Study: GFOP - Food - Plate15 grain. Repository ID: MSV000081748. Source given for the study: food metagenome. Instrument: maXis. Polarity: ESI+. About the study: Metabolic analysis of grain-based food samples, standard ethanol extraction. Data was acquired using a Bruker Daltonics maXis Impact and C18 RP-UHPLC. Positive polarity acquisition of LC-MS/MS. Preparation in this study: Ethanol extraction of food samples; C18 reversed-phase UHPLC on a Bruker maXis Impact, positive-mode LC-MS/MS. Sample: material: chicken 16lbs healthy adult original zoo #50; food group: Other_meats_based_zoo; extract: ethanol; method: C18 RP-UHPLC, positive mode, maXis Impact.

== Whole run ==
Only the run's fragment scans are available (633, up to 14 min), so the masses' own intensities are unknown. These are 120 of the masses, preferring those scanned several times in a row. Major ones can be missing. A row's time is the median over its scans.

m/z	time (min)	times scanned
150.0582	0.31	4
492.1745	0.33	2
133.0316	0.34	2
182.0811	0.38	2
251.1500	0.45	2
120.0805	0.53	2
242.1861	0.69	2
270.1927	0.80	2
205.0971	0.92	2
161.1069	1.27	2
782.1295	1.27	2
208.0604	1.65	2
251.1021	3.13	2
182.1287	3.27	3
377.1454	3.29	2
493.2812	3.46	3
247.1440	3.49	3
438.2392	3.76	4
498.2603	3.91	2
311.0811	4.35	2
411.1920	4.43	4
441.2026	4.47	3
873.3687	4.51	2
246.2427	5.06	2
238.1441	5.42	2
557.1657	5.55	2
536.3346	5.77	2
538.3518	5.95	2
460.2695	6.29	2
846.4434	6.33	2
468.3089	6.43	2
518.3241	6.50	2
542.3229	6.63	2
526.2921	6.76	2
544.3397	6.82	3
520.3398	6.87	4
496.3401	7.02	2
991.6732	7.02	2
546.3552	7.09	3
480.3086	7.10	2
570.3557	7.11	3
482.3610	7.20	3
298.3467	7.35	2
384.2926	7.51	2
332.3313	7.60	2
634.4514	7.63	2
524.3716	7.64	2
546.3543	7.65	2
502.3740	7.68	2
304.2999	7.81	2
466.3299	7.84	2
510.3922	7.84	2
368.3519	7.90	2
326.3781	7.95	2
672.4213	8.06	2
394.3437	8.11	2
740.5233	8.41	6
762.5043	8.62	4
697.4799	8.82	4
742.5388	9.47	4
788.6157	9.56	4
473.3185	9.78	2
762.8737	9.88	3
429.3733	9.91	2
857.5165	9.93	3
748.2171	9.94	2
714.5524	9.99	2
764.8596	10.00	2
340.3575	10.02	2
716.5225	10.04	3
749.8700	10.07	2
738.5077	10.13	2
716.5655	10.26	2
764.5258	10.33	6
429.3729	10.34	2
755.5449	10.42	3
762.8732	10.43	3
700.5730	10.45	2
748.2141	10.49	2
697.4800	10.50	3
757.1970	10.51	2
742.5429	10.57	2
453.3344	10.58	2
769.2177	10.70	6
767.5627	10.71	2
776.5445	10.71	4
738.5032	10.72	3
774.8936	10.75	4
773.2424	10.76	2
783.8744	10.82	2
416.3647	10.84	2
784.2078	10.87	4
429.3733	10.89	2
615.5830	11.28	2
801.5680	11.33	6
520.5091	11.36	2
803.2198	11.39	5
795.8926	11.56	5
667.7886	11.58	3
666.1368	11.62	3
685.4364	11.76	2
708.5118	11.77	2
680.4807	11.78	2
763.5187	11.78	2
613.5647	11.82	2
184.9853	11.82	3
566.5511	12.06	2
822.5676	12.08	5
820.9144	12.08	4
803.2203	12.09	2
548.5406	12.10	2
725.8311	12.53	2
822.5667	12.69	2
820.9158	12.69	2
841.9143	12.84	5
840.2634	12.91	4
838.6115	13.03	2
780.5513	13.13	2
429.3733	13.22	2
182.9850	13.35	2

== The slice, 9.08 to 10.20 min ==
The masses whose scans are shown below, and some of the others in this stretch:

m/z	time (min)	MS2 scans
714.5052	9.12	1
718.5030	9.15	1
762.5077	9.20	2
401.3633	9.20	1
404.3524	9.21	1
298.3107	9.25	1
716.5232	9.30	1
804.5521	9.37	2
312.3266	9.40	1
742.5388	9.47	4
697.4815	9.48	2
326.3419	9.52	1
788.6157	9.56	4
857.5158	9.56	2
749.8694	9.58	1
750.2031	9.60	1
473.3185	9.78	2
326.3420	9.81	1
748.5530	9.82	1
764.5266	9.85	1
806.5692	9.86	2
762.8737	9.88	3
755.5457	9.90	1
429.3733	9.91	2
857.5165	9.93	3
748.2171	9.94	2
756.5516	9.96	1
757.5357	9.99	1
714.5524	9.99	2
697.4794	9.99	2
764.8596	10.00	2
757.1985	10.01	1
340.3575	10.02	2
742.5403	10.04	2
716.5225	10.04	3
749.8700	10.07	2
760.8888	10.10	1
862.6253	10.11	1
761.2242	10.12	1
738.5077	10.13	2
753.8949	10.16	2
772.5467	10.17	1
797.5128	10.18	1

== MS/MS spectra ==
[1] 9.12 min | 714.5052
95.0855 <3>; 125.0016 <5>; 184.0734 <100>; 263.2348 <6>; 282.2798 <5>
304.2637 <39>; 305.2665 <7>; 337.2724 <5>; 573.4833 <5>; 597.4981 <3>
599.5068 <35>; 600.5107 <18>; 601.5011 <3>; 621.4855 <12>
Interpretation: Tentative composition C39H73NO8P+. (p = 0.73).
Peak assignments: 184.0734 C5H15NO4P+ | 282.2798 C18H36NO+ | 304.2637 C20H34NO+ | 337.2724 C21H37O3+ | 600.5107 C35H71NO4P+ | 621.4855 C34H70O7P+

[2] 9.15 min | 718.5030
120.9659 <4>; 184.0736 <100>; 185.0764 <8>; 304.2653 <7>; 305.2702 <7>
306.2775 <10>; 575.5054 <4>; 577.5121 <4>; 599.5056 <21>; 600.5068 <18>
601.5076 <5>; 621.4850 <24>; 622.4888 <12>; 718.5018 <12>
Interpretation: Tentative composition C38H73NO9P+. (p = 0.79).
Peak assignments: 184.0736 C5H15NO4P+ | 306.2775 C20H36NO+ | 621.4850 C34H70O7P+ | 718.5018 C38H73NO9P+ precursor

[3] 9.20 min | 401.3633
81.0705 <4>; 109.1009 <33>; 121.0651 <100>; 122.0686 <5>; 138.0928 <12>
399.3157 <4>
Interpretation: Tentative formulas, best first: C24H49O4+, score 0.66. The first would be C24H48O4 as [M+H]+. Assuming C24H49O4+: assigned ions: 121.0651 C8H9O+, 109.1009 C8H13+, 81.0705 C6H9+.

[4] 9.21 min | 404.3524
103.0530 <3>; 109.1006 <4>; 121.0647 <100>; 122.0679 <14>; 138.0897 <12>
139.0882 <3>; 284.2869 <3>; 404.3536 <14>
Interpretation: Tentative formulas, best first: C26H46NO2+, score 0.74. The first would be C26H45NO2 as [M+H]+. Assuming C26H46NO2+: assigned product ions: 121.0647 C8H9O+, 109.1006 C8H13+. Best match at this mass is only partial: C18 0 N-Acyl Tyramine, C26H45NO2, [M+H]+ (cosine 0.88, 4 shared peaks).

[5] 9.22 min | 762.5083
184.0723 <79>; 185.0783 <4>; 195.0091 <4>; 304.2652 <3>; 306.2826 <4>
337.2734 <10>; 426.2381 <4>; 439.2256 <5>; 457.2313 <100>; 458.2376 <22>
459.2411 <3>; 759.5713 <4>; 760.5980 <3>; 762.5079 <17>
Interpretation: The ion is C41H74NNaO8P+. (p = 0.93). Class: Glycerophospholipids.
Peak assignments: 337.2734 C21H37O3+ | 439.2256 C23H36O6P+ | 457.2313 C21H39NaO7P+ | 762.5079 C41H74NNaO8P+ precursor

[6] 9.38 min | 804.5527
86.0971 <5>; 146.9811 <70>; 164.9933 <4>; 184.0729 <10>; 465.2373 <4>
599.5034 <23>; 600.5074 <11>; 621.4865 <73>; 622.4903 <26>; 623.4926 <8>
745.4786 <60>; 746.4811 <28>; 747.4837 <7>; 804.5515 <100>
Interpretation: A weak lead: PC 36:4, C44H80NO8P, [M+Na]+. (p = 0.60).
Peak assignments: 86.0971 C5H12N+ | 146.9811 C2H5NaO4P+ | 465.2373 C23H39NaO6P+ | 599.5034 C39H67O4+ | 745.4786 C41H71NaO8P+

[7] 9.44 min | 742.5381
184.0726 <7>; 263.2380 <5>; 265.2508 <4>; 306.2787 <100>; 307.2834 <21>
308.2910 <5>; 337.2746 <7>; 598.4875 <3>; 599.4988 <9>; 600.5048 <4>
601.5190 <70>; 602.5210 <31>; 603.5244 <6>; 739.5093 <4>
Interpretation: The ion is C41H77NO8P+. (p = 0.99).
Peak assignments: 184.0726 C5H15NO4P+ | 306.2787 C20H36NO+ | 337.2746 C21H37O3+ | 601.5190 C39H69O4+

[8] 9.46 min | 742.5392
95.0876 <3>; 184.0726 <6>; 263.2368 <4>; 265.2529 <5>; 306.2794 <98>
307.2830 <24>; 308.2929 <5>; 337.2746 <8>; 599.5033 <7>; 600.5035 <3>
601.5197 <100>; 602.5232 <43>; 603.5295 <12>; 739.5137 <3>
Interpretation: The ion is C41H77NO8P+. (p = 0.99). Class: Glycerophospholipids.
Peak assignments: 184.0726 C5H15NO4P+ | 263.2368 C18H31O+ | 265.2529 C18H33O+ | 306.2794 C20H36NO+ | 337.2746 C21H37O3+ | 599.5033 C39H67O4+ | 601.5197 C39H69O4+

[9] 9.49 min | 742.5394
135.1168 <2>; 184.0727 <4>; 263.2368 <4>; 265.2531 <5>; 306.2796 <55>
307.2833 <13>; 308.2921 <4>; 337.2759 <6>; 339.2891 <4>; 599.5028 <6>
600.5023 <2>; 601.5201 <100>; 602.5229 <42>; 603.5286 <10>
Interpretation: [M+H]+ of PE 36:3, C41H76NO8P (rule-based lipid annotation). Sum composition; the individual chains are not resolved.
Peak assignments: 265.2531 C18H33O+ | 306.2796 C20H36NO+ | 339.2891 C21H39O3+ | 599.5028 C39H67O4+ | 601.5201 C39H69O4+

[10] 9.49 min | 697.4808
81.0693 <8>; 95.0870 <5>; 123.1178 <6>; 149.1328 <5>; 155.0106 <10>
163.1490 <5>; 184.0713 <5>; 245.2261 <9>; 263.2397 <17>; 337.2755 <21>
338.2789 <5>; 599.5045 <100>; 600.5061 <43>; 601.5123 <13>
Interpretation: Tentative composition C39H70O8P+. This ion alone may not settle the call. (p = 0.71).
Peak assignments: 81.0693 C6H9+ | 149.1328 C11H17+ | 155.0106 C3H8O5P+ | 245.2261 C18H29+ | 599.5045 C39H67O4+

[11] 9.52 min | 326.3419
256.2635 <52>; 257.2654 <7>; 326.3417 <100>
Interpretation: Likely formula C21H43NO ([M+H]+, ion C21H44NO+). (p = 0.99).
Peak assignments: 256.2635 C16H34NO+ | 326.3417 C21H44NO+ precursor

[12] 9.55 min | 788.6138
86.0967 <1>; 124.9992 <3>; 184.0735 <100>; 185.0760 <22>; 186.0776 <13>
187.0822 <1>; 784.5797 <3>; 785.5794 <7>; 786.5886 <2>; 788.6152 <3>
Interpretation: Fragments are those of a phosphatidylcholine. Mass fits PC 36:1, C44H86NO8P, as [M+H]+.
Peak assignments: 184.0735 C5H15NO4P+ | 788.6152 C44H87NO8P+ precursor

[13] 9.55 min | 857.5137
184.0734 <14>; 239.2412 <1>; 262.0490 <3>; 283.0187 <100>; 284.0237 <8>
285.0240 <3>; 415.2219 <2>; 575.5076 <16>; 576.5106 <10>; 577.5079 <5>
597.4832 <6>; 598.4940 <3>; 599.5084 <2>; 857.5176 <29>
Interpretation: Likely formula C43H79O13P ([M+Na]+, ion C43H79NaO13P+). (p = 0.98).
Peak assignments: 283.0187 C6H13NaO9P+ | 576.5106 C37H68O4+• | 857.5176 C43H79NaO13P+ precursor

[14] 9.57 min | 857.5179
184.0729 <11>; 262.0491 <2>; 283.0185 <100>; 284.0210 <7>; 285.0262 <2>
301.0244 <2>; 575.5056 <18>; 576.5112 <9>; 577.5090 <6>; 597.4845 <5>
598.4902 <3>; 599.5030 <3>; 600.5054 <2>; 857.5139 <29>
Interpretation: Likely formula C43H79O13P ([M+Na]+, ion C43H79NaO13P+). (p = 0.98).
Peak assignments: 283.0185 C6H13NaO9P+ | 857.5139 C43H79NaO13P+ precursor

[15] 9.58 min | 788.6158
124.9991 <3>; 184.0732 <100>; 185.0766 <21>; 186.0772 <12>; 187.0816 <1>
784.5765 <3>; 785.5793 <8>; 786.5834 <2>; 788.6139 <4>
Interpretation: PC 36:1, C44H86NO8P, [M+H]+; phosphatidylcholine by its class-specific fragments. Sum composition; the individual chains are not resolved.
Peak assignments: 184.0732 C5H15NO4P+ | 788.6139 C44H87NO8P+ precursor

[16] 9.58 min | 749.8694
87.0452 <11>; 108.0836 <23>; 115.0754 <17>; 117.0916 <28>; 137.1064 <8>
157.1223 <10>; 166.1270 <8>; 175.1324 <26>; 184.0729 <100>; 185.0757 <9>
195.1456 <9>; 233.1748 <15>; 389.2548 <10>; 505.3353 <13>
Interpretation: Fragments with one fitting formula: 157.1223 C9H17O2+, 115.0754 C6H11O2+.

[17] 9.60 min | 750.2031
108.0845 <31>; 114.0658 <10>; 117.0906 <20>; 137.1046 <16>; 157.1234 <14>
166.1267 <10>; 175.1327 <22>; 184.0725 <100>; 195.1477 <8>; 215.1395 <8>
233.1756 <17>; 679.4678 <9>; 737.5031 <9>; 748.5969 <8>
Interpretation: Fragments with one fitting formula: 117.0906 C6H13O2+, 114.0658 C4H8N3O+.

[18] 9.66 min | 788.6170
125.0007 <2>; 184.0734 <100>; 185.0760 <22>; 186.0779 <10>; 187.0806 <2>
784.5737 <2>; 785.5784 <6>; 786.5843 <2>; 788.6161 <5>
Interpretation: phosphatidylcholine; PC 36:1; C44H86NO8P; [M+H]+. Only the total of carbons and double bonds is known.
Peak assignments: 184.0734 C5H15NO4P+ | 788.6161 C44H87NO8P+ precursor

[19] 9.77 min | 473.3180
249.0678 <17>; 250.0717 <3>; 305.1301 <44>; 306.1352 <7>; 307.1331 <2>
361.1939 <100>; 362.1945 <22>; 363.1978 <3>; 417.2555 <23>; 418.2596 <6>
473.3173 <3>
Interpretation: Likely formula C29H45O3P ([M+H]+, ion C29H46O3P+).

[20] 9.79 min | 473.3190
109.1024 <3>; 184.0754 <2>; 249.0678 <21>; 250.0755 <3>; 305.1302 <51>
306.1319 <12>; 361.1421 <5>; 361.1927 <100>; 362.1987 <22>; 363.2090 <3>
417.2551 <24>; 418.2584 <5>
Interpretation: Likely formula C29H45O3P ([M+H]+, ion C29H46O3P+). (p = 0.94). Class: Benzene and substituted derivatives.
Peak assignments: 249.0678 C13H14O3P+ | 305.1302 C17H22O3P+ | 361.1927 C21H30O3P+ | 417.2551 C25H38O3P+
Candidates for C29H45O3P [M+H]+, with the chance of each: 0.25 CC(C)(C)c1ccc(OP(C)(=O)Oc2ccc(C(C)(C)C)cc2C(C)(C)C)c(C(C)(C)C)c1 | 0.14 bis(2,4-ditert-butylphenyl) methyl phosphite, COP(Oc1ccc(C(C)(C)C)cc1C(C)(C)C)Oc1ccc(C(C)(C)C)cc1C(C)(C)C | 0.11 Cc1cc(C(C)(C)C)c(OP(O)Oc2ccc(C(C)(C)C)cc2C(C)(C)C)c(C(C)(C)C)c1 | 0.50 not listed

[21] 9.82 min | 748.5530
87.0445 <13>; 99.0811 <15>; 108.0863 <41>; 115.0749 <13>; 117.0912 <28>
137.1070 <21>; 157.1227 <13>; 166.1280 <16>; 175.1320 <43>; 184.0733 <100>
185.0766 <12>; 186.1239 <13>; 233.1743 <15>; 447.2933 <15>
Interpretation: Fragments with one fitting formula: 157.1227 C9H17O2+, 137.1070 C8H13N2+, 117.0912 C6H13O2+, 115.0749 C6H11O2+, 87.0445 C4H7O2+.

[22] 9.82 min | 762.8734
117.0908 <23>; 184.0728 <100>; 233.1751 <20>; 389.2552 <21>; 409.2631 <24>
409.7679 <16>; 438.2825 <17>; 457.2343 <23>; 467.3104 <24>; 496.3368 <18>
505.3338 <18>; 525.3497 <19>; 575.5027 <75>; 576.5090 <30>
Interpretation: Fragments with one fitting formula: 117.0908 C6H13O2+.

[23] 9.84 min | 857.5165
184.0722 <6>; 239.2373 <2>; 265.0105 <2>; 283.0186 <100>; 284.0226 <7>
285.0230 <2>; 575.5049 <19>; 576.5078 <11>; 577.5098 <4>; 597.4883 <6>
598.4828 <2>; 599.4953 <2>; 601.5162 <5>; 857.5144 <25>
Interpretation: Likely formula C43H79O13P ([M+Na]+, ion C43H79NaO13P+). (p = 0.98).
Peak assignments: 283.0186 C6H13NaO9P+ | 575.5049 C37H67O4+ | 597.4883 C39H65O4+ | 857.5144 C43H79NaO13P+ precursor

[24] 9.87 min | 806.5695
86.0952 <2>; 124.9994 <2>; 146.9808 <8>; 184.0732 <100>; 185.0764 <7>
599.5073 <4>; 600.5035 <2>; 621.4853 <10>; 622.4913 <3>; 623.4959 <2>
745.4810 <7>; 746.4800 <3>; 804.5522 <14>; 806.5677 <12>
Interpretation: Likely formula C46H80NO8P ([M+H]+, ion C46H81NO8P+). (p = 0.94). Class: Glycerophospholipids.
Peak assignments: 184.0732 C5H15NO4P+ | 806.5677 C46H81NO8P+ precursor

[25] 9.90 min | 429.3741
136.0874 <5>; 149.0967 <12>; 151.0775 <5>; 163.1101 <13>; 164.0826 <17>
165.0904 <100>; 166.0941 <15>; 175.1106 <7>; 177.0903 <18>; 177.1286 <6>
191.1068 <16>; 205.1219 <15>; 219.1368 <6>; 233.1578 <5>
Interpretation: The ion is C29H49O2+. (p = 0.98). Class: Prenol lipids.
Peak assignments: 149.0967 C10H13O+ | 164.0826 C10H12O2+• | 165.0904 C10H13O2+ | 175.1106 C12H15O+ | 177.0903 C11H13O2+ | 191.1068 C12H15O2+ | 205.1219 C13H17O2+ | 219.1368 C14H19O2+
Candidates for C29H48O2 [M+H]+, with the chance of each: 0.26 Cc1c(C)c2c(c(C)c1O)CCC(C)(C=CCC(C)CCCC(C)CCCC(C)C)O2 | 0.74 not listed

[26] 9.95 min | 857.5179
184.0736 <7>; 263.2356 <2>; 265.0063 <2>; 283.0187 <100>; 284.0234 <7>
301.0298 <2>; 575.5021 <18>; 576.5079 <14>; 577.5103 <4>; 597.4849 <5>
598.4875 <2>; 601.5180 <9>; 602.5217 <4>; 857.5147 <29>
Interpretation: Likely formula C43H79O13P ([M+Na]+, ion C43H79NaO13P+). (p = 0.99). Class: Glycerophospholipids.
Peak assignments: 283.0187 C6H13NaO9P+ | 857.5147 C43H79NaO13P+ precursor

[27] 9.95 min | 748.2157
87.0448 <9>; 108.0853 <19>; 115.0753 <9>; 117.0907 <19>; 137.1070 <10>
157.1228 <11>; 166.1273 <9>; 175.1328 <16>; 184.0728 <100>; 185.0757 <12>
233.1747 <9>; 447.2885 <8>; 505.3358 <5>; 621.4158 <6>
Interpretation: Fragments with one fitting formula: 137.1070 C8H13N2+, 117.0907 C6H13O2+, 115.0753 C6H11O2+.

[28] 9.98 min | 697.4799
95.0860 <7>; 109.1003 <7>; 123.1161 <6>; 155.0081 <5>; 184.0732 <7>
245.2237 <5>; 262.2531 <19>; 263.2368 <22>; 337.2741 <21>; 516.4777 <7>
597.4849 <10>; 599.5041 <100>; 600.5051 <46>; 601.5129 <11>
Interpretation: A weak lead: PA 36:4, C39H69O8P, [M+H]+. (p = 0.51).
Peak assignments: 95.0860 C7H11+ | 109.1003 C8H13+ | 123.1161 C9H15+ | 263.2368 C18H31O+ | 337.2741 C21H37O3+ | 597.4849 C39H65O4+ | 599.5041 C39H67O4+

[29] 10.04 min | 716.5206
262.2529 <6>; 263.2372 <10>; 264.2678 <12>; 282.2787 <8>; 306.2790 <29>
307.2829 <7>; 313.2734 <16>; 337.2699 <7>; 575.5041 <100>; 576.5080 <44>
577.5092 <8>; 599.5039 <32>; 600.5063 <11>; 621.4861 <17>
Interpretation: The ion is C39H75NO8P+. (p = 0.91). Class: Glycerophospholipids.
Peak assignments: 262.2529 C18H32N+ | 263.2372 C18H31O+ | 264.2678 C18H34N+ | 282.2787 C18H36NO+ | 306.2790 C20H36NO+ | 313.2734 C19H37O3+ | 575.5041 C37H67O4+ | 621.4861 C34H70O7P+

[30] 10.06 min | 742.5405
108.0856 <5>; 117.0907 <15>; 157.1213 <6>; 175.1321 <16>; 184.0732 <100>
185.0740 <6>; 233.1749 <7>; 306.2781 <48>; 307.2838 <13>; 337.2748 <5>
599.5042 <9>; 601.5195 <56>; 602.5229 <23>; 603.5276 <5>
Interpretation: The ion is C41H77NO8P+. (p = 0.99). Class: Glycerophospholipids.
Peak assignments: 117.0907 C6H13O2+ | 157.1213 C9H17O2+ | 175.1321 C9H19O3+ | 184.0732 C5H15NO4P+ | 233.1749 C12H25O4+ | 306.2781 C20H36NO+ | 599.5042 C39H67O4+ | 601.5195 C39H69O4+

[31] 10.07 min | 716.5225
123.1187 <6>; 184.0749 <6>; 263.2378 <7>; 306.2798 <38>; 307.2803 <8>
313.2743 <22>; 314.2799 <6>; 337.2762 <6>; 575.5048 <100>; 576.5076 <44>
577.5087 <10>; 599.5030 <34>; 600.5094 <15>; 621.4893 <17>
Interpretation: The ion is C39H75NO8P+. (p = 0.99).
Peak assignments: 184.0749 C12H10NO+ | 306.2798 C20H36NO+ | 313.2743 C19H37O3+ | 575.5048 C37H67O4+ | 600.5094 C35H71NO4P+ | 621.4893 C37H68NO4P+•

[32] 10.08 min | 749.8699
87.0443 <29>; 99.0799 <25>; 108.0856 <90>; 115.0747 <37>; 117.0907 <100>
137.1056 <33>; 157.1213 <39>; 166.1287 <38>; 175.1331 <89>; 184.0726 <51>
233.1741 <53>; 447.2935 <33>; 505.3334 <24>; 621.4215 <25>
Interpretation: Fragments with one fitting formula: 117.0907 C6H13O2+, 87.0443 C4H7O2+.

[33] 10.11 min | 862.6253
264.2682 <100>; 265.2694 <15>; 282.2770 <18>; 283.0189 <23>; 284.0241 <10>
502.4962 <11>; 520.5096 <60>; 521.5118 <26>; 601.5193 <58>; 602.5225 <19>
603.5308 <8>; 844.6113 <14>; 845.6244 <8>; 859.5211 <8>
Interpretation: A weak lead: Hex2Cer 34:1;O2, C46H87NO13, [M+H]+. (p = 0.58).
Peak assignments: 264.2682 C18H34N+ | 502.4962 C34H64NO+ | 520.5096 C34H66NO2+ | 844.6113 C46H86NO12+

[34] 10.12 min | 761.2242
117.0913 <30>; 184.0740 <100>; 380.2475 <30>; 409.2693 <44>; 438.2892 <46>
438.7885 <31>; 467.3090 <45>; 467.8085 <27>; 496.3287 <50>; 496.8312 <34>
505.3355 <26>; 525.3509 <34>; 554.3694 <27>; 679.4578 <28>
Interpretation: Fragments with one fitting formula: 117.0913 C6H13O2+.

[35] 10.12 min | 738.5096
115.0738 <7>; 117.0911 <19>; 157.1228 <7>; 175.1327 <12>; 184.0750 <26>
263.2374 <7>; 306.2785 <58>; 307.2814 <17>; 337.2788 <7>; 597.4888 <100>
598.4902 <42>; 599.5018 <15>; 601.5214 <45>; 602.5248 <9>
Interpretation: The ion is C41H73NO8P+. (p = 0.99).
Peak assignments: 117.0911 C6H13O2+ | 157.1228 C9H17O2+ | 175.1327 C9H19O3+ | 184.0750 C12H10NO+ | 263.2374 C18H31O+ | 306.2785 C20H36NO+ | 597.4888 C39H65O4+ | 599.5018 C39H67O4+

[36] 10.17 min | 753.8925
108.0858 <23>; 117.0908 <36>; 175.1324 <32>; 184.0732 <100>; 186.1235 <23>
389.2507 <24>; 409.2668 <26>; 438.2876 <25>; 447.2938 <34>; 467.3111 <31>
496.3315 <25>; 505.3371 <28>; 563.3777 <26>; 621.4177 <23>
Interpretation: Fragments with one fitting formula: 117.0908 C6H13O2+.

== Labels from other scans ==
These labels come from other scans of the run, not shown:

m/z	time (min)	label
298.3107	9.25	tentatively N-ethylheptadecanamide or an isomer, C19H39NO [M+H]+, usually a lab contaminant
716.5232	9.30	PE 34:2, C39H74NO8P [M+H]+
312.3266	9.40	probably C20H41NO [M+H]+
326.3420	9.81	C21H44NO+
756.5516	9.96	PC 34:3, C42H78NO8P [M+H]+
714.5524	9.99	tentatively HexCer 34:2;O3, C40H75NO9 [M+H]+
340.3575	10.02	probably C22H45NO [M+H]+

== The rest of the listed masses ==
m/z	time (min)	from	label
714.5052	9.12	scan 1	tentatively C39H73NO8P+
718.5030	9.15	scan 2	tentatively C38H73NO9P+
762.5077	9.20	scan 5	C41H74NNaO8P+
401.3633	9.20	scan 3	not assigned
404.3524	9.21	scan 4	not assigned
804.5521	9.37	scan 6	tentatively PC 36:4, C44H80NO8P [M+Na]+
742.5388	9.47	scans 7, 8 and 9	PE 36:3, C41H76NO8P [M+H]+
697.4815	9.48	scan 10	tentatively C39H70O8P+
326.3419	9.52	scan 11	probably C21H43NO [M+H]+
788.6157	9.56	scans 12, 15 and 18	PC 36:1, C44H86NO8P [M+H]+
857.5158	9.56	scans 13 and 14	probably C43H79O13P [M+Na]+
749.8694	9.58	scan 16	not assigned
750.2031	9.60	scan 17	not assigned
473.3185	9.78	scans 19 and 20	probably C29H45O3P [M+H]+
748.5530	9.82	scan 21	not assigned
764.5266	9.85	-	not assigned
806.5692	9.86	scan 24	probably C46H80NO8P [M+H]+
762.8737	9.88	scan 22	not assigned
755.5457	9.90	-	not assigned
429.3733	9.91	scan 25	C29H49O2+
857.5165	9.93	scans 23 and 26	probably C43H79O13P [M+Na]+
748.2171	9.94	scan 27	not assigned
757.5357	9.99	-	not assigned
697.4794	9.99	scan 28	tentatively PA 36:4, C39H69O8P [M+H]+
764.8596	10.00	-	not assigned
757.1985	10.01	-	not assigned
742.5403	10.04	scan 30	C41H77NO8P+
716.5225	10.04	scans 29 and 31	C39H75NO8P+
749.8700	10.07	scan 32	not assigned
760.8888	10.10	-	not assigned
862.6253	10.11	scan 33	tentatively Hex2Cer 34:1;O2, C46H87NO13 [M+H]+
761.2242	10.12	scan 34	not assigned
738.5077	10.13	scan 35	C41H73NO8P+
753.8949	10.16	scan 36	not assigned
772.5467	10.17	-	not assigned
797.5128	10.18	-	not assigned